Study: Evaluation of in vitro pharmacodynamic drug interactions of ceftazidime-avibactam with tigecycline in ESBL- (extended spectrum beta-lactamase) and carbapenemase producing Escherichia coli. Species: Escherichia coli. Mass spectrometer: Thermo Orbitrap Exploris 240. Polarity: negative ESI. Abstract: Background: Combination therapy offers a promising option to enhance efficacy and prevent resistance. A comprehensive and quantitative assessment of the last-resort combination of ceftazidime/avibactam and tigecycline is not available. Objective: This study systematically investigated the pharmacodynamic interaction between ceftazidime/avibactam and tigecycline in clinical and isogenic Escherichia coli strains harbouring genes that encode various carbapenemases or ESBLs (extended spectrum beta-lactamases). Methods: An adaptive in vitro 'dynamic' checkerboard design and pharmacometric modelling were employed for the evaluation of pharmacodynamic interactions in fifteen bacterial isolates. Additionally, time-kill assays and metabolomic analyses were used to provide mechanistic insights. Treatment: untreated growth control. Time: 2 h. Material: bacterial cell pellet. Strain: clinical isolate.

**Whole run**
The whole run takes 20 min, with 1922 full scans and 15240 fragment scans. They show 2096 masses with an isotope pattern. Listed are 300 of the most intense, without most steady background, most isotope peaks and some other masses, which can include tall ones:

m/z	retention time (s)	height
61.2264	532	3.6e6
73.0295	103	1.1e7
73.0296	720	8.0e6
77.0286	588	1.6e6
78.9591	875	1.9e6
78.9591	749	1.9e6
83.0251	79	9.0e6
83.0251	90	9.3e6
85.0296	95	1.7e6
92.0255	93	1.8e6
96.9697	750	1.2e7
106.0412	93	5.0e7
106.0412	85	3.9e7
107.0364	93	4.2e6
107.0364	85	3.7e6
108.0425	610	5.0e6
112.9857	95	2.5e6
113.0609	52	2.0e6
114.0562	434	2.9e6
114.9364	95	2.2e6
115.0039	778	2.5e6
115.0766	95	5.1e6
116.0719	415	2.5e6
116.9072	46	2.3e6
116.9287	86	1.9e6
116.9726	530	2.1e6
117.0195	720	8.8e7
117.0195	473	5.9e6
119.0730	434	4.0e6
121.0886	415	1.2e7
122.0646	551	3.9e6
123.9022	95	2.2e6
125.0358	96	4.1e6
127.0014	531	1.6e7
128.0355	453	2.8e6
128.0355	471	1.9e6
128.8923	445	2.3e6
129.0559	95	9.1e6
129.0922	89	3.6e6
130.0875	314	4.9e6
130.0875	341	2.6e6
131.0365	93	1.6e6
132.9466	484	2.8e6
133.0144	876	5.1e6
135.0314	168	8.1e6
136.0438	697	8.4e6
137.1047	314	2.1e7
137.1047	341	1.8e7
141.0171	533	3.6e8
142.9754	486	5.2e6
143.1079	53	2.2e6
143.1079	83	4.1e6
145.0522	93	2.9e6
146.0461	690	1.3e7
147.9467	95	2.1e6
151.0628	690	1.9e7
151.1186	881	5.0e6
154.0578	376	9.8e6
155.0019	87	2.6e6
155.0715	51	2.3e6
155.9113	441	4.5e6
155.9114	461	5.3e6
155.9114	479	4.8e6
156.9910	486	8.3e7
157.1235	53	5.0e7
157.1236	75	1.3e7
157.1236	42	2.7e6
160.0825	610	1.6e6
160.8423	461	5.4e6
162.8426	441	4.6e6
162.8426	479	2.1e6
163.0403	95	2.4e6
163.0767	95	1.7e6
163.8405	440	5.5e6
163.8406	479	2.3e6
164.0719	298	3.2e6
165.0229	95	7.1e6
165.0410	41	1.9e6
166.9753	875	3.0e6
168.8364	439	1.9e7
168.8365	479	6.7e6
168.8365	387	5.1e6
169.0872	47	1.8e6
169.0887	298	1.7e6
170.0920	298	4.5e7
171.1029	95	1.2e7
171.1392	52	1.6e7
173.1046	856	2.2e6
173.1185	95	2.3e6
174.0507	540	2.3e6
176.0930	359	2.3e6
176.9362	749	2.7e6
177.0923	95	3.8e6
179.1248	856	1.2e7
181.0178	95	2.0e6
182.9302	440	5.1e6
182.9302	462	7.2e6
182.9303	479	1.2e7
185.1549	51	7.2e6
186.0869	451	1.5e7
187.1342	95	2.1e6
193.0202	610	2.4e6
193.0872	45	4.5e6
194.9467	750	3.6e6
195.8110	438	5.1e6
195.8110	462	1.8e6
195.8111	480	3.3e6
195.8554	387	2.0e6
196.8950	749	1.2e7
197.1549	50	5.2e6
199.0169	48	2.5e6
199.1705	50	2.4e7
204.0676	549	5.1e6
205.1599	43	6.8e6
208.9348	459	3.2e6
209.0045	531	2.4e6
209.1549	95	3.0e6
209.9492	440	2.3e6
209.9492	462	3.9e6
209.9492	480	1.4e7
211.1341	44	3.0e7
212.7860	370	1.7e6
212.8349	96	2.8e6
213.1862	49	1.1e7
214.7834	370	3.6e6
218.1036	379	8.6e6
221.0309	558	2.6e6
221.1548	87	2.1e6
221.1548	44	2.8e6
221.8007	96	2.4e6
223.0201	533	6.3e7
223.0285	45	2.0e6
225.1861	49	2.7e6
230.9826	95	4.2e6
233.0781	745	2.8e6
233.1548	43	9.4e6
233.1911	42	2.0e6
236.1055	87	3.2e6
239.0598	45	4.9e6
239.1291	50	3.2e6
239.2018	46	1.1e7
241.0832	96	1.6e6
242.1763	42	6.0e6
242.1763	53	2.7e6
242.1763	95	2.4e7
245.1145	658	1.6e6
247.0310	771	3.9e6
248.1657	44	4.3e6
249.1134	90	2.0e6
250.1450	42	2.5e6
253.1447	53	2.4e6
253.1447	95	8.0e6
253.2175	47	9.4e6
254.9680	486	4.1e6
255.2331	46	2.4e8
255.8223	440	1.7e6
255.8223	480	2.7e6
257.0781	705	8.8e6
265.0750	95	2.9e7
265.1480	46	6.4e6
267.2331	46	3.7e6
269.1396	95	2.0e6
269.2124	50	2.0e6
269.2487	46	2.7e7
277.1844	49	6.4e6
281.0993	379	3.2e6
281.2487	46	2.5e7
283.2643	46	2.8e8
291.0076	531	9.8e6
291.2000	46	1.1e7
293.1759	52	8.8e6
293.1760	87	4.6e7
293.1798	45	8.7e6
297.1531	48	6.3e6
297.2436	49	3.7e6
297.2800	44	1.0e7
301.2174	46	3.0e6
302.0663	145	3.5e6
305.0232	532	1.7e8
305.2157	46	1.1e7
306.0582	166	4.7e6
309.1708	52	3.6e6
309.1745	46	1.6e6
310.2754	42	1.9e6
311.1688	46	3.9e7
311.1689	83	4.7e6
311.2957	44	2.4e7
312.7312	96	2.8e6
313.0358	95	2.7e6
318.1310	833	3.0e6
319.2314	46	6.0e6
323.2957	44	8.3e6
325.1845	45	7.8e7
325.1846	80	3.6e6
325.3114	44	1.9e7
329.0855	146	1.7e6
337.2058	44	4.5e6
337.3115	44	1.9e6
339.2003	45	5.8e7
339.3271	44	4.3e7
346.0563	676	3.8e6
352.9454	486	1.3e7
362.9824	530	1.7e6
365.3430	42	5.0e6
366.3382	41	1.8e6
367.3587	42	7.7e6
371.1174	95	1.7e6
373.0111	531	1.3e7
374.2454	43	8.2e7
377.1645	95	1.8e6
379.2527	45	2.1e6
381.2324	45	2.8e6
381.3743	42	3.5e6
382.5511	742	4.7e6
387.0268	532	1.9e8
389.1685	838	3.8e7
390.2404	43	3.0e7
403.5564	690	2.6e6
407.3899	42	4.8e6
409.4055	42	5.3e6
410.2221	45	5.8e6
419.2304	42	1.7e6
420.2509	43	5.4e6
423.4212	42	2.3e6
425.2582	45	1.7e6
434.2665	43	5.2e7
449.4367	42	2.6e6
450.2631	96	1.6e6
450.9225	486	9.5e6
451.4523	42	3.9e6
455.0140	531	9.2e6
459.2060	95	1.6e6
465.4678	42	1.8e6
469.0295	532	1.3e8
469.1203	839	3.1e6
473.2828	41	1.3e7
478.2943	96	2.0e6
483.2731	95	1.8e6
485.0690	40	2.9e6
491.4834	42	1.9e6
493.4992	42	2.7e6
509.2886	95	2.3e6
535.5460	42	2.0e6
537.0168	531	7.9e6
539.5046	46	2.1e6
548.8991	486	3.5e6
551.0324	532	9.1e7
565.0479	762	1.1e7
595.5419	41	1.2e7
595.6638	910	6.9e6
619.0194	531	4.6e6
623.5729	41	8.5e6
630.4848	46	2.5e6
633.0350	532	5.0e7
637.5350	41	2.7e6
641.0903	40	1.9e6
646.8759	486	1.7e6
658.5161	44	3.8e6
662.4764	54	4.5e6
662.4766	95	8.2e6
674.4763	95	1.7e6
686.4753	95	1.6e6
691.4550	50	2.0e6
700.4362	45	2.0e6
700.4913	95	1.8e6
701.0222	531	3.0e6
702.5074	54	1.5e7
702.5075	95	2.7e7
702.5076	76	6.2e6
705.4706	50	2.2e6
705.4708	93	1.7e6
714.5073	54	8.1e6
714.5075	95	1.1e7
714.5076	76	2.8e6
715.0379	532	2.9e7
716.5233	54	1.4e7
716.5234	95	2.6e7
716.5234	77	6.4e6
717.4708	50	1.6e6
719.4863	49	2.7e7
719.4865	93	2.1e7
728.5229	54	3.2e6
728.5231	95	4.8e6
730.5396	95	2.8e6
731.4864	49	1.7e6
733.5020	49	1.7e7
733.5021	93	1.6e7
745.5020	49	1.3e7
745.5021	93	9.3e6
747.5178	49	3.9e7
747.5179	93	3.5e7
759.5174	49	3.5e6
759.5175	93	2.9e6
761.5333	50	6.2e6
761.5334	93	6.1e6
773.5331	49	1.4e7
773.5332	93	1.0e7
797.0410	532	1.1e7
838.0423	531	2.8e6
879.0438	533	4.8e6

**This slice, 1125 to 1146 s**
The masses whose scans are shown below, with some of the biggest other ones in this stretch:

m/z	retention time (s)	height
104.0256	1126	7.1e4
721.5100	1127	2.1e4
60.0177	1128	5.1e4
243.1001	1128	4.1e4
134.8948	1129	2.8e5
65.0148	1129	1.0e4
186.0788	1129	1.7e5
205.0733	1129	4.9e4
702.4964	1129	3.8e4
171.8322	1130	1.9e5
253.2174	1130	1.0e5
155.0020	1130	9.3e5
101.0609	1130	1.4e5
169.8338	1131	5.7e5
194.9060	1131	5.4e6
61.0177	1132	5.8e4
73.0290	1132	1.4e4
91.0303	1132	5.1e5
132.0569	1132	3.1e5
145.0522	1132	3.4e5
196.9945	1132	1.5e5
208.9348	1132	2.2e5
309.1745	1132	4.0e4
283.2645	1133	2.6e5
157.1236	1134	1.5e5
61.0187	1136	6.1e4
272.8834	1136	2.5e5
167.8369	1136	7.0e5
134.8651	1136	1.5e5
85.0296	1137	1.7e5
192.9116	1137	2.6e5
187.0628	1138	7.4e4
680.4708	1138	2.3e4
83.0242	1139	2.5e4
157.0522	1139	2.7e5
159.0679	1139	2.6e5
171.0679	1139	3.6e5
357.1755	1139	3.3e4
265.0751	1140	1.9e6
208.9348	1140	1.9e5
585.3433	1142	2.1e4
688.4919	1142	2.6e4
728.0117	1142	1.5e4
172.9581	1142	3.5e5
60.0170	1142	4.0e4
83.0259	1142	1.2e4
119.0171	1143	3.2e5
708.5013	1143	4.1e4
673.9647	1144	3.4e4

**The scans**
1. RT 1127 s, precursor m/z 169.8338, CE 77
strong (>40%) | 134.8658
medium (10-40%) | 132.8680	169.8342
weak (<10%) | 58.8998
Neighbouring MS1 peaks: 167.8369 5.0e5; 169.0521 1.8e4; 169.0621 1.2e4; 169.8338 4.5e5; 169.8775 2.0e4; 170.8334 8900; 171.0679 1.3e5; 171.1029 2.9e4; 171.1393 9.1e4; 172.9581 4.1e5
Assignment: Likely inorganic or metal-containing ion. A better scan would help confirm this. Estimated probability 0.78.

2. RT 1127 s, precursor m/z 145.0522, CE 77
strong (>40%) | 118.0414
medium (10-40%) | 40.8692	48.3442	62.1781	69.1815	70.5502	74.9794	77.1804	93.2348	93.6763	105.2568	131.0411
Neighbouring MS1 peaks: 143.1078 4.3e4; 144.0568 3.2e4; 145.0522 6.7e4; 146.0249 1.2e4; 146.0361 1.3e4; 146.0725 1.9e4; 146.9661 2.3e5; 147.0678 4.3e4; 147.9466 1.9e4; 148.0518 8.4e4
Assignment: Ion C7H5N4-, likely [M-H]- of C7H6N4; structure open. Much of the strong signal is not assigned to this ion.

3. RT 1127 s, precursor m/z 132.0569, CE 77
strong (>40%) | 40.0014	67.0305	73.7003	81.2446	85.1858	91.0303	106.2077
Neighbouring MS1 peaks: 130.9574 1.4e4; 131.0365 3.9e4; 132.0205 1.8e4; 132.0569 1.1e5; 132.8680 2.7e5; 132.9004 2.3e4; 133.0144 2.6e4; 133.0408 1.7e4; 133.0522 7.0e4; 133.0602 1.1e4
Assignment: Ion C7H6N3-, likely [M-H]- of C7H7N3; structure open. Much of the strong signal is not assigned to this ion.

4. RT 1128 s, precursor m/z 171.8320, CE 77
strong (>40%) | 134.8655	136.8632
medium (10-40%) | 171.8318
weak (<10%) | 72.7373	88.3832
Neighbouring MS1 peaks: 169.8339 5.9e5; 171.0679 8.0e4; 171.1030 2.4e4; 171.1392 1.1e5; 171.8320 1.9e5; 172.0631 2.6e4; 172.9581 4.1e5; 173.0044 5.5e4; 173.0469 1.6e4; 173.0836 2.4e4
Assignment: Likely inorganic or metal-containing ion. A better scan would help confirm this. Estimated probability 0.78.

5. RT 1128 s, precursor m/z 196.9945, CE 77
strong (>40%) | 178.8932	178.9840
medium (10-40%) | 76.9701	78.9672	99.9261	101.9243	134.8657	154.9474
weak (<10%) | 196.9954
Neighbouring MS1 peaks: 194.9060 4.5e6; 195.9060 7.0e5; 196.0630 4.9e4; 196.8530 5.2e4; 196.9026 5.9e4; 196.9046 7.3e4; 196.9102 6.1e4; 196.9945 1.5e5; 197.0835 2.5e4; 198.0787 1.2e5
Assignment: Likely inorganic or metal-containing ion. Estimated probability 0.80. The spectrum may be mixed.

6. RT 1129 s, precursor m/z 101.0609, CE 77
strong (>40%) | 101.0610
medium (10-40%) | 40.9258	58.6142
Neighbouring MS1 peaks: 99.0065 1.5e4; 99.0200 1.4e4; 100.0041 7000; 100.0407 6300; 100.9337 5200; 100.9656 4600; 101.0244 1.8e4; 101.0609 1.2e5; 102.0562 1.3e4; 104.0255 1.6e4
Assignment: Ion formula C5H9O2-; adduct and structure open. A better scan would help confirm this.

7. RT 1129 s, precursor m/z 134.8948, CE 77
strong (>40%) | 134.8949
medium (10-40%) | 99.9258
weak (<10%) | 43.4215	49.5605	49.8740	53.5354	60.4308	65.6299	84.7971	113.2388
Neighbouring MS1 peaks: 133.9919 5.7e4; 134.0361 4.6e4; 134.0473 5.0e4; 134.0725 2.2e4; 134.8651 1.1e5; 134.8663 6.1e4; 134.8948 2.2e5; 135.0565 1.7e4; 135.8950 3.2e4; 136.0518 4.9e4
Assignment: Likely inorganic or metal-containing ion. A better scan would help confirm this. Estimated probability 0.78. The spectrum may be mixed.

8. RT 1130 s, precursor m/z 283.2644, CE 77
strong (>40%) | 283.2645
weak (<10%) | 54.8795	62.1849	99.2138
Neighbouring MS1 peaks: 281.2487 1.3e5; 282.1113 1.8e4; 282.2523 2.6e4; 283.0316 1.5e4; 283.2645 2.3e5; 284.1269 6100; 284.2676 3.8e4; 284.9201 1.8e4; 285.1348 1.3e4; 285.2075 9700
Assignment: Ion formula C18H35O2-; adduct and structure open. A better scan would help confirm this.

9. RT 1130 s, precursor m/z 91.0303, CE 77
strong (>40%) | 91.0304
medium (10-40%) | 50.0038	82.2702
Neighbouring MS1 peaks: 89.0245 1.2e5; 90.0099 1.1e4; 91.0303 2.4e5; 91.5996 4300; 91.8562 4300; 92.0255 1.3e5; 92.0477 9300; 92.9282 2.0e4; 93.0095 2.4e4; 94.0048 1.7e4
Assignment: Ion C5H3N2-, likely [M-H]- of C5H4N2; structure open. A better scan would help confirm this. Estimated probability 0.88.
Possible structures for C5H4N2 [M-H]- (probability): Pyrrole-2-carbonitrile, N#Cc1ccc[nH]1, p=0.39; 1H-pyrrole-3-carbonitrile, N#Cc1cc[nH]c1, p=0.09; 4-isocyanobuta-1,3-dien-1-imine, [C-]#[N+]C=CC=C=N, p=0.04; none of these, p=0.48
Peak assignments: 50.0038 = C3N- (C2H3N lost); 91.0304 = precursor

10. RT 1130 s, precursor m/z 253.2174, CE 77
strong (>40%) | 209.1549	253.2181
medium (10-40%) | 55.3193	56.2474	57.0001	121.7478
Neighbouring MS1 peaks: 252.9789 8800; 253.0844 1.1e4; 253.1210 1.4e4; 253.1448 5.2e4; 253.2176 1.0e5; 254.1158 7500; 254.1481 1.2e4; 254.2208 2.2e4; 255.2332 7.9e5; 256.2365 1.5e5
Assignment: Ion formula C16H29O2-; adduct and structure open. A better scan would help confirm this.

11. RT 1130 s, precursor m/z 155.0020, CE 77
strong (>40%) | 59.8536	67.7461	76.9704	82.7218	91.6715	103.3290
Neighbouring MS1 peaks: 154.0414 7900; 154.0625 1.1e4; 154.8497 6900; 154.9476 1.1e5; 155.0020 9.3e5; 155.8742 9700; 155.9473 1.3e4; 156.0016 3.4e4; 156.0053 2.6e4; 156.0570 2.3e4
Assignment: Ion formula C3H7O5S-; adduct and structure open. A better scan would help confirm this.

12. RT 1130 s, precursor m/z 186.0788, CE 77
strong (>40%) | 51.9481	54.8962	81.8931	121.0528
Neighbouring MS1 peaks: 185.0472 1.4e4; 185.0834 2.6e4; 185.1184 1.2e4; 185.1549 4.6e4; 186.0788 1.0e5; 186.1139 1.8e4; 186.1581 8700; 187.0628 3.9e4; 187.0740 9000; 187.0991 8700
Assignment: Ion formula C9H8N5-; adduct and structure open. A better scan would help confirm this. Much of the strong signal is not assigned to this ion.

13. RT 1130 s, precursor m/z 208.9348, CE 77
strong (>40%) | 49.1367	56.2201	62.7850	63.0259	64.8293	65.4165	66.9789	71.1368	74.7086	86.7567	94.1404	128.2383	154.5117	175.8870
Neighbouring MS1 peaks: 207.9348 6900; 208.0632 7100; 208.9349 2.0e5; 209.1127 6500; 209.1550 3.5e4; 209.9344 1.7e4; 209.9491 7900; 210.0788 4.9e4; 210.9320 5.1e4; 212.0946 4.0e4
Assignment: Ion formula probably C2H6ClO5S2-. Another ion of the same compound would help confirm this. Much of the strong signal is not assigned to this ion.

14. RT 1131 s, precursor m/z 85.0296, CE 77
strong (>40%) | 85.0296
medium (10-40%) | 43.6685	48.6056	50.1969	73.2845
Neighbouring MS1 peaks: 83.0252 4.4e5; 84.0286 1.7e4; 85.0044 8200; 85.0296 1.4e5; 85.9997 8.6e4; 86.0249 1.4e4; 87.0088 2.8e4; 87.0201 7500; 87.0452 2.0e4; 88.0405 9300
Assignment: Ion formula probably C4H5O2-. A better scan would help confirm this. Much of the strong signal is not assigned to this ion.

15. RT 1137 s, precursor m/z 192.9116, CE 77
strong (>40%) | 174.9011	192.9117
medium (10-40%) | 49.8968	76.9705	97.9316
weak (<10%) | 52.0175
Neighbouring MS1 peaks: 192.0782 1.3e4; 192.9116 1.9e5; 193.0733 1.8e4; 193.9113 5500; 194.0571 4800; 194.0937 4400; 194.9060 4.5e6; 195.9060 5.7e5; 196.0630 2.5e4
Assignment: Likely inorganic or metal-containing ion. A better scan would help confirm this. Estimated probability 0.78.

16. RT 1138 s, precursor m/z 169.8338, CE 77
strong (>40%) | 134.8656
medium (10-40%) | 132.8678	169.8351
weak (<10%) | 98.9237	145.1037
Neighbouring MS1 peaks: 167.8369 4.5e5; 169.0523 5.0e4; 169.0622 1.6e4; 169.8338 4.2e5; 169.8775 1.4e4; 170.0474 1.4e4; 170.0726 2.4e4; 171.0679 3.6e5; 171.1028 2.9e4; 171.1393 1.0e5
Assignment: Likely inorganic or metal-containing ion. Estimated probability 0.65.

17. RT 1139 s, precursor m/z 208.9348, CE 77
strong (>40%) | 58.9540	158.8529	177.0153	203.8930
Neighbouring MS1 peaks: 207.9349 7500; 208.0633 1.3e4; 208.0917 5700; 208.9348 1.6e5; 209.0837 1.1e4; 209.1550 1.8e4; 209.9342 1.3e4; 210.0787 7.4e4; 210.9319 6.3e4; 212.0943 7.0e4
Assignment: Likely inorganic or metal-containing ion. Estimated probability 0.65.

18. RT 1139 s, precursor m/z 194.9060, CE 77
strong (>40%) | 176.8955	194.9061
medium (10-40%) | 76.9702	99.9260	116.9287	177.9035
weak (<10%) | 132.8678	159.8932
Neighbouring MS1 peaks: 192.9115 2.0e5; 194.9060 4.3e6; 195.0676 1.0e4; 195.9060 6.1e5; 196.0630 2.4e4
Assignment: Likely inorganic or metal-containing ion. Estimated probability 0.80.

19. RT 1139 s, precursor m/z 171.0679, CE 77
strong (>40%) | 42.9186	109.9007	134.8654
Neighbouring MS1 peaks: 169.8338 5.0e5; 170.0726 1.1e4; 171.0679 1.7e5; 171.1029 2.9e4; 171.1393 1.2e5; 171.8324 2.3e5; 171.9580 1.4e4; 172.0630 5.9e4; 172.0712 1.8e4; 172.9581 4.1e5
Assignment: Ion formula C9H7N4-; adduct and structure open. A better scan would help confirm this.

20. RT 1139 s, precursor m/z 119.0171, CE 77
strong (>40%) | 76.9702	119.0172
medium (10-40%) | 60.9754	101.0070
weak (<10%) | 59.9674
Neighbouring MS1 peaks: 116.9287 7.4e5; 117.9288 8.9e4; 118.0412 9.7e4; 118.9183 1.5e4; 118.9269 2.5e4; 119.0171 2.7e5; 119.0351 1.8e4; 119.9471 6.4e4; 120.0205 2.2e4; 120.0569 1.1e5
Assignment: Ion formula probably C4H7O2S-. Estimated probability 0.51. Likely class: Sulfonyls.
Peak assignments: 60.9754 = CHOS- (C3H6O lost); 76.9702 = CHO2S- (C3H6 lost); 101.0070 = C4H5OS- (H2O lost); 119.0172 = precursor

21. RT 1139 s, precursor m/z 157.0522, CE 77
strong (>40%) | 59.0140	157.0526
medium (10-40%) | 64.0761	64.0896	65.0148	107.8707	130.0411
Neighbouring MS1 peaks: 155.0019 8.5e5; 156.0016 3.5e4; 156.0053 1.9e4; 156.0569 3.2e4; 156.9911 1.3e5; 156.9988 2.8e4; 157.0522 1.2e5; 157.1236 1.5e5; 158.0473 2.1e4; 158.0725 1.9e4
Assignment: Ion formula probably C8H5N4-. A better scan would help confirm this. The spectrum may be mixed.

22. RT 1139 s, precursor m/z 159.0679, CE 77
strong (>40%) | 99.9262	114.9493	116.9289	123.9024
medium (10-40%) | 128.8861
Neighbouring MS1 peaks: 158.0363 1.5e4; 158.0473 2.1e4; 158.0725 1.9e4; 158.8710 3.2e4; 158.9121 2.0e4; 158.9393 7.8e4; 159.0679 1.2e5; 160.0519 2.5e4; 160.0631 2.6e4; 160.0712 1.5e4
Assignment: Likely inorganic or metal-containing ion. A better scan would help confirm this. Estimated probability 0.78. The spectrum may be mixed.

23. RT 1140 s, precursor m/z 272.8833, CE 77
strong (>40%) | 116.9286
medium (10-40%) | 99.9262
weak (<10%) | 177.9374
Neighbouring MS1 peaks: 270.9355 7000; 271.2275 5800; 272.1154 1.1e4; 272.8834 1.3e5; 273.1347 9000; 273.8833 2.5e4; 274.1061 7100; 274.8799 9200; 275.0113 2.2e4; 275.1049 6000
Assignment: Likely inorganic or metal-containing ion. A better scan would help confirm this. Estimated probability 0.78.

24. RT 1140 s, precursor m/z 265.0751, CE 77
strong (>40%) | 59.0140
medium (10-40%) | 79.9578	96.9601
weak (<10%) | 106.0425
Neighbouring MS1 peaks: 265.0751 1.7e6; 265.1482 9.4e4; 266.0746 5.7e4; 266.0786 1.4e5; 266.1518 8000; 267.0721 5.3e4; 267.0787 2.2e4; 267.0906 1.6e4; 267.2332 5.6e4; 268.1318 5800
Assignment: Ion formula C10H17O6S-; adduct and structure open. A better scan would help confirm this. Estimated probability 0.93.
Peak assignments: 59.0140 = C2H3O2-; 96.9601 = HO4S-

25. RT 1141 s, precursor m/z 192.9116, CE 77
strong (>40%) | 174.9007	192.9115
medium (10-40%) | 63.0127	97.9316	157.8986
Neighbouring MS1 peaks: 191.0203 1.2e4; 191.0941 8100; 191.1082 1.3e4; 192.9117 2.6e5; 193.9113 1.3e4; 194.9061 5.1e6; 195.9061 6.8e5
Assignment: Likely inorganic or metal-containing ion. A better scan would help confirm this. Estimated probability 0.78.

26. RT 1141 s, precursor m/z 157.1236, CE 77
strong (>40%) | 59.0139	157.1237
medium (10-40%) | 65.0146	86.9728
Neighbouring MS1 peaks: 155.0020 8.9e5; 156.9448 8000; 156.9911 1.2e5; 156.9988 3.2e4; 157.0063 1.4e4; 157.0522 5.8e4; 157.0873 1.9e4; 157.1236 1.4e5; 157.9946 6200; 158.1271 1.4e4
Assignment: Ion C9H17O2-, likely [M-H]- of C9H18O2; structure open. Estimated probability 0.82. The spectrum may be mixed.
Possible structures for C9H18O2 [M-H]- (probability): Heptyl acetate, CCCCCCCOC(C)=O, p=0.28; none of these, p=0.72
Peak assignments: 59.0139 = C2H3O2- (C7H14 lost); 157.1237 = precursor

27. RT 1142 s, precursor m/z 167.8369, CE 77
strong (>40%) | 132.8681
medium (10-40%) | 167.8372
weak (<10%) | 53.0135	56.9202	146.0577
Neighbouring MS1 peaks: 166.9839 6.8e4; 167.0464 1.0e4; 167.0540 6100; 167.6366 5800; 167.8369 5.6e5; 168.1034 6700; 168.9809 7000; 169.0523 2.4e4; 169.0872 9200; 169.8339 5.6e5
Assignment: Likely inorganic or metal-containing ion. Estimated probability 0.65.

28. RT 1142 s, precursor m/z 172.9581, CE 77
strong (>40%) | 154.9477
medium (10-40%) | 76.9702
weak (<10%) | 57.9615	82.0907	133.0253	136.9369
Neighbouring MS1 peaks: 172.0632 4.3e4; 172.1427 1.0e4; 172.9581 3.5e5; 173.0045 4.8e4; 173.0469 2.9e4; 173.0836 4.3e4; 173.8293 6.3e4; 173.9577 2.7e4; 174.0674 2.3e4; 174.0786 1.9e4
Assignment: Ion formula probably C2H5O5S2-. A better scan would help confirm this. Estimated probability 0.84.
Peak assignments: 76.9702 = CHO2S- (CH4O3S lost); 136.9369 = C2HO3S2- (2 H2O lost); 154.9477 = C2H3O4S2- (H2O lost)

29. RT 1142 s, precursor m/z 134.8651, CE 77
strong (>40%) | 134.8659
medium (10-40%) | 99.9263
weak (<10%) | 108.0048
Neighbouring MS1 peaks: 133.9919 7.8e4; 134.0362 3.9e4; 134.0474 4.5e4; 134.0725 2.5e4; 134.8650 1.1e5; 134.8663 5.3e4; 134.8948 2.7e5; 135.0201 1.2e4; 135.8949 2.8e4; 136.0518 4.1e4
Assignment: Likely inorganic or metal-containing ion. A better scan would help confirm this. Estimated probability 0.78. The spectrum may be mixed.

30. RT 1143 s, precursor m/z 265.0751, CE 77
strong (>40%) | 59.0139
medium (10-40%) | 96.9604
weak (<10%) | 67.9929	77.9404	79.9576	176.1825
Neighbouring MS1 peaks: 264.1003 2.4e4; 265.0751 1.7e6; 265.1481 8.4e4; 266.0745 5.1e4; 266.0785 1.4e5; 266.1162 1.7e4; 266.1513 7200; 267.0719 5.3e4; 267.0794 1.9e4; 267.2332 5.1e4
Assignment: Ion formula C10H17O6S-; adduct and structure open. A better scan would help confirm this. Estimated probability 0.91.
Peak assignments: 59.0139 = C2H3O2-; 96.9604 = HO4S-

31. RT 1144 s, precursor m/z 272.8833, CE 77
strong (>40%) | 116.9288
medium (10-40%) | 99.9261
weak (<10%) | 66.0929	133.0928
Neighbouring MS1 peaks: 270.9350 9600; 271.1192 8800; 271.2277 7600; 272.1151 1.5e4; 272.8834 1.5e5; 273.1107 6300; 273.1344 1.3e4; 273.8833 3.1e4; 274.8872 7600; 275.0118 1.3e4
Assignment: Likely inorganic or metal-containing ion. Estimated probability 0.65.

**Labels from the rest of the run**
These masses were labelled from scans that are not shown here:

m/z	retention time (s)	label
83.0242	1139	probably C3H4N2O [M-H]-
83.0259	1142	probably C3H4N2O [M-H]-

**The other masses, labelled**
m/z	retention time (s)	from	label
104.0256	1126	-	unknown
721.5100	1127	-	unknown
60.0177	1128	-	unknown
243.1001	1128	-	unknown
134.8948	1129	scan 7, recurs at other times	probably an inorganic or metal-containing ion (perhaps background, or a peak's tail)
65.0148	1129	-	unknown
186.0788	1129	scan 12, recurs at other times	probably C9H8N5- (the spectrum may be mixed) (perhaps background, or a peak's tail)
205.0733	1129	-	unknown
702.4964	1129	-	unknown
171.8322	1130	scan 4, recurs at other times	probably an inorganic or metal-containing ion (perhaps background, or a peak's tail)
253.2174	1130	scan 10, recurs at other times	probably C16H29O2- (perhaps background, or a peak's tail)
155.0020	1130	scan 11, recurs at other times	probably C3H7O5S- (perhaps background, or a peak's tail)
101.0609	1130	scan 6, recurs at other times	probably C5H9O2- (perhaps background, or a peak's tail)
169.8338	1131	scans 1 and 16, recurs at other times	probably an inorganic or metal-containing ion (perhaps background, or a peak's tail)
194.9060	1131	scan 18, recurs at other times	probably an inorganic or metal-containing ion (perhaps background, or a peak's tail)
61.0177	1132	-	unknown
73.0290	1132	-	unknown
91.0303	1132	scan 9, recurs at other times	probably C5H4N2 [M-H]- (perhaps background, or a peak's tail)
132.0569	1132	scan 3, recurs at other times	probably C7H7N3 [M-H]- (the spectrum may be mixed) (perhaps background, or a peak's tail)
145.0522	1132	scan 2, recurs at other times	probably C7H6N4 [M-H]- (the spectrum may be mixed) (perhaps background, or a peak's tail)
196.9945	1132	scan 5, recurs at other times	probably an inorganic or metal-containing ion (perhaps background, or a peak's tail)
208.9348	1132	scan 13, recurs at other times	tentatively C2H6ClO5S2- (the spectrum may be mixed) (perhaps background, or a peak's tail)
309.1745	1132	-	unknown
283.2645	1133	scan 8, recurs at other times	probably C18H35O2- (perhaps background, or a peak's tail)
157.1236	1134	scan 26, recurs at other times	probably C9H18O2 [M-H]- (the spectrum may be mixed) (perhaps background, or a peak's tail)
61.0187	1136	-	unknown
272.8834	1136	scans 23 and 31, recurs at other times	probably an inorganic or metal-containing ion (perhaps background, or a peak's tail)
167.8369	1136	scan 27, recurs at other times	probably an inorganic or metal-containing ion (perhaps background, or a peak's tail)
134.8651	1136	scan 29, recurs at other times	probably an inorganic or metal-containing ion (perhaps background, or a peak's tail)
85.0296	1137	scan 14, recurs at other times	tentatively C4H5O2- (the spectrum may be mixed) (perhaps background, or a peak's tail)
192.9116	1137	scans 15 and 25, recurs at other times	probably an inorganic or metal-containing ion (perhaps background, or a peak's tail)
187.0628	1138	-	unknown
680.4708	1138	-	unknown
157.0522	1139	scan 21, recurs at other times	tentatively C8H5N4- (the spectrum may be mixed) (perhaps background, or a peak's tail)
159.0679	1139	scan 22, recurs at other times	probably an inorganic or metal-containing ion (perhaps background, or a peak's tail)
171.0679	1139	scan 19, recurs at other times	probably C9H7N4- (perhaps background, or a peak's tail)
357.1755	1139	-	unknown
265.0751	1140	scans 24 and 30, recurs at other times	probably C10H17O6S- (perhaps background, or a peak's tail)
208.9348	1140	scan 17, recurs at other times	probably an inorganic or metal-containing ion (perhaps background, or a peak's tail)
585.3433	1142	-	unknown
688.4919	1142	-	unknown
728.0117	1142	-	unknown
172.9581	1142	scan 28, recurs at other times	tentatively C2H5O5S2- (perhaps background, or a peak's tail)
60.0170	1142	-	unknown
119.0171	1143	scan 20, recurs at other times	tentatively C4H7O2S- (perhaps background, or a peak's tail)
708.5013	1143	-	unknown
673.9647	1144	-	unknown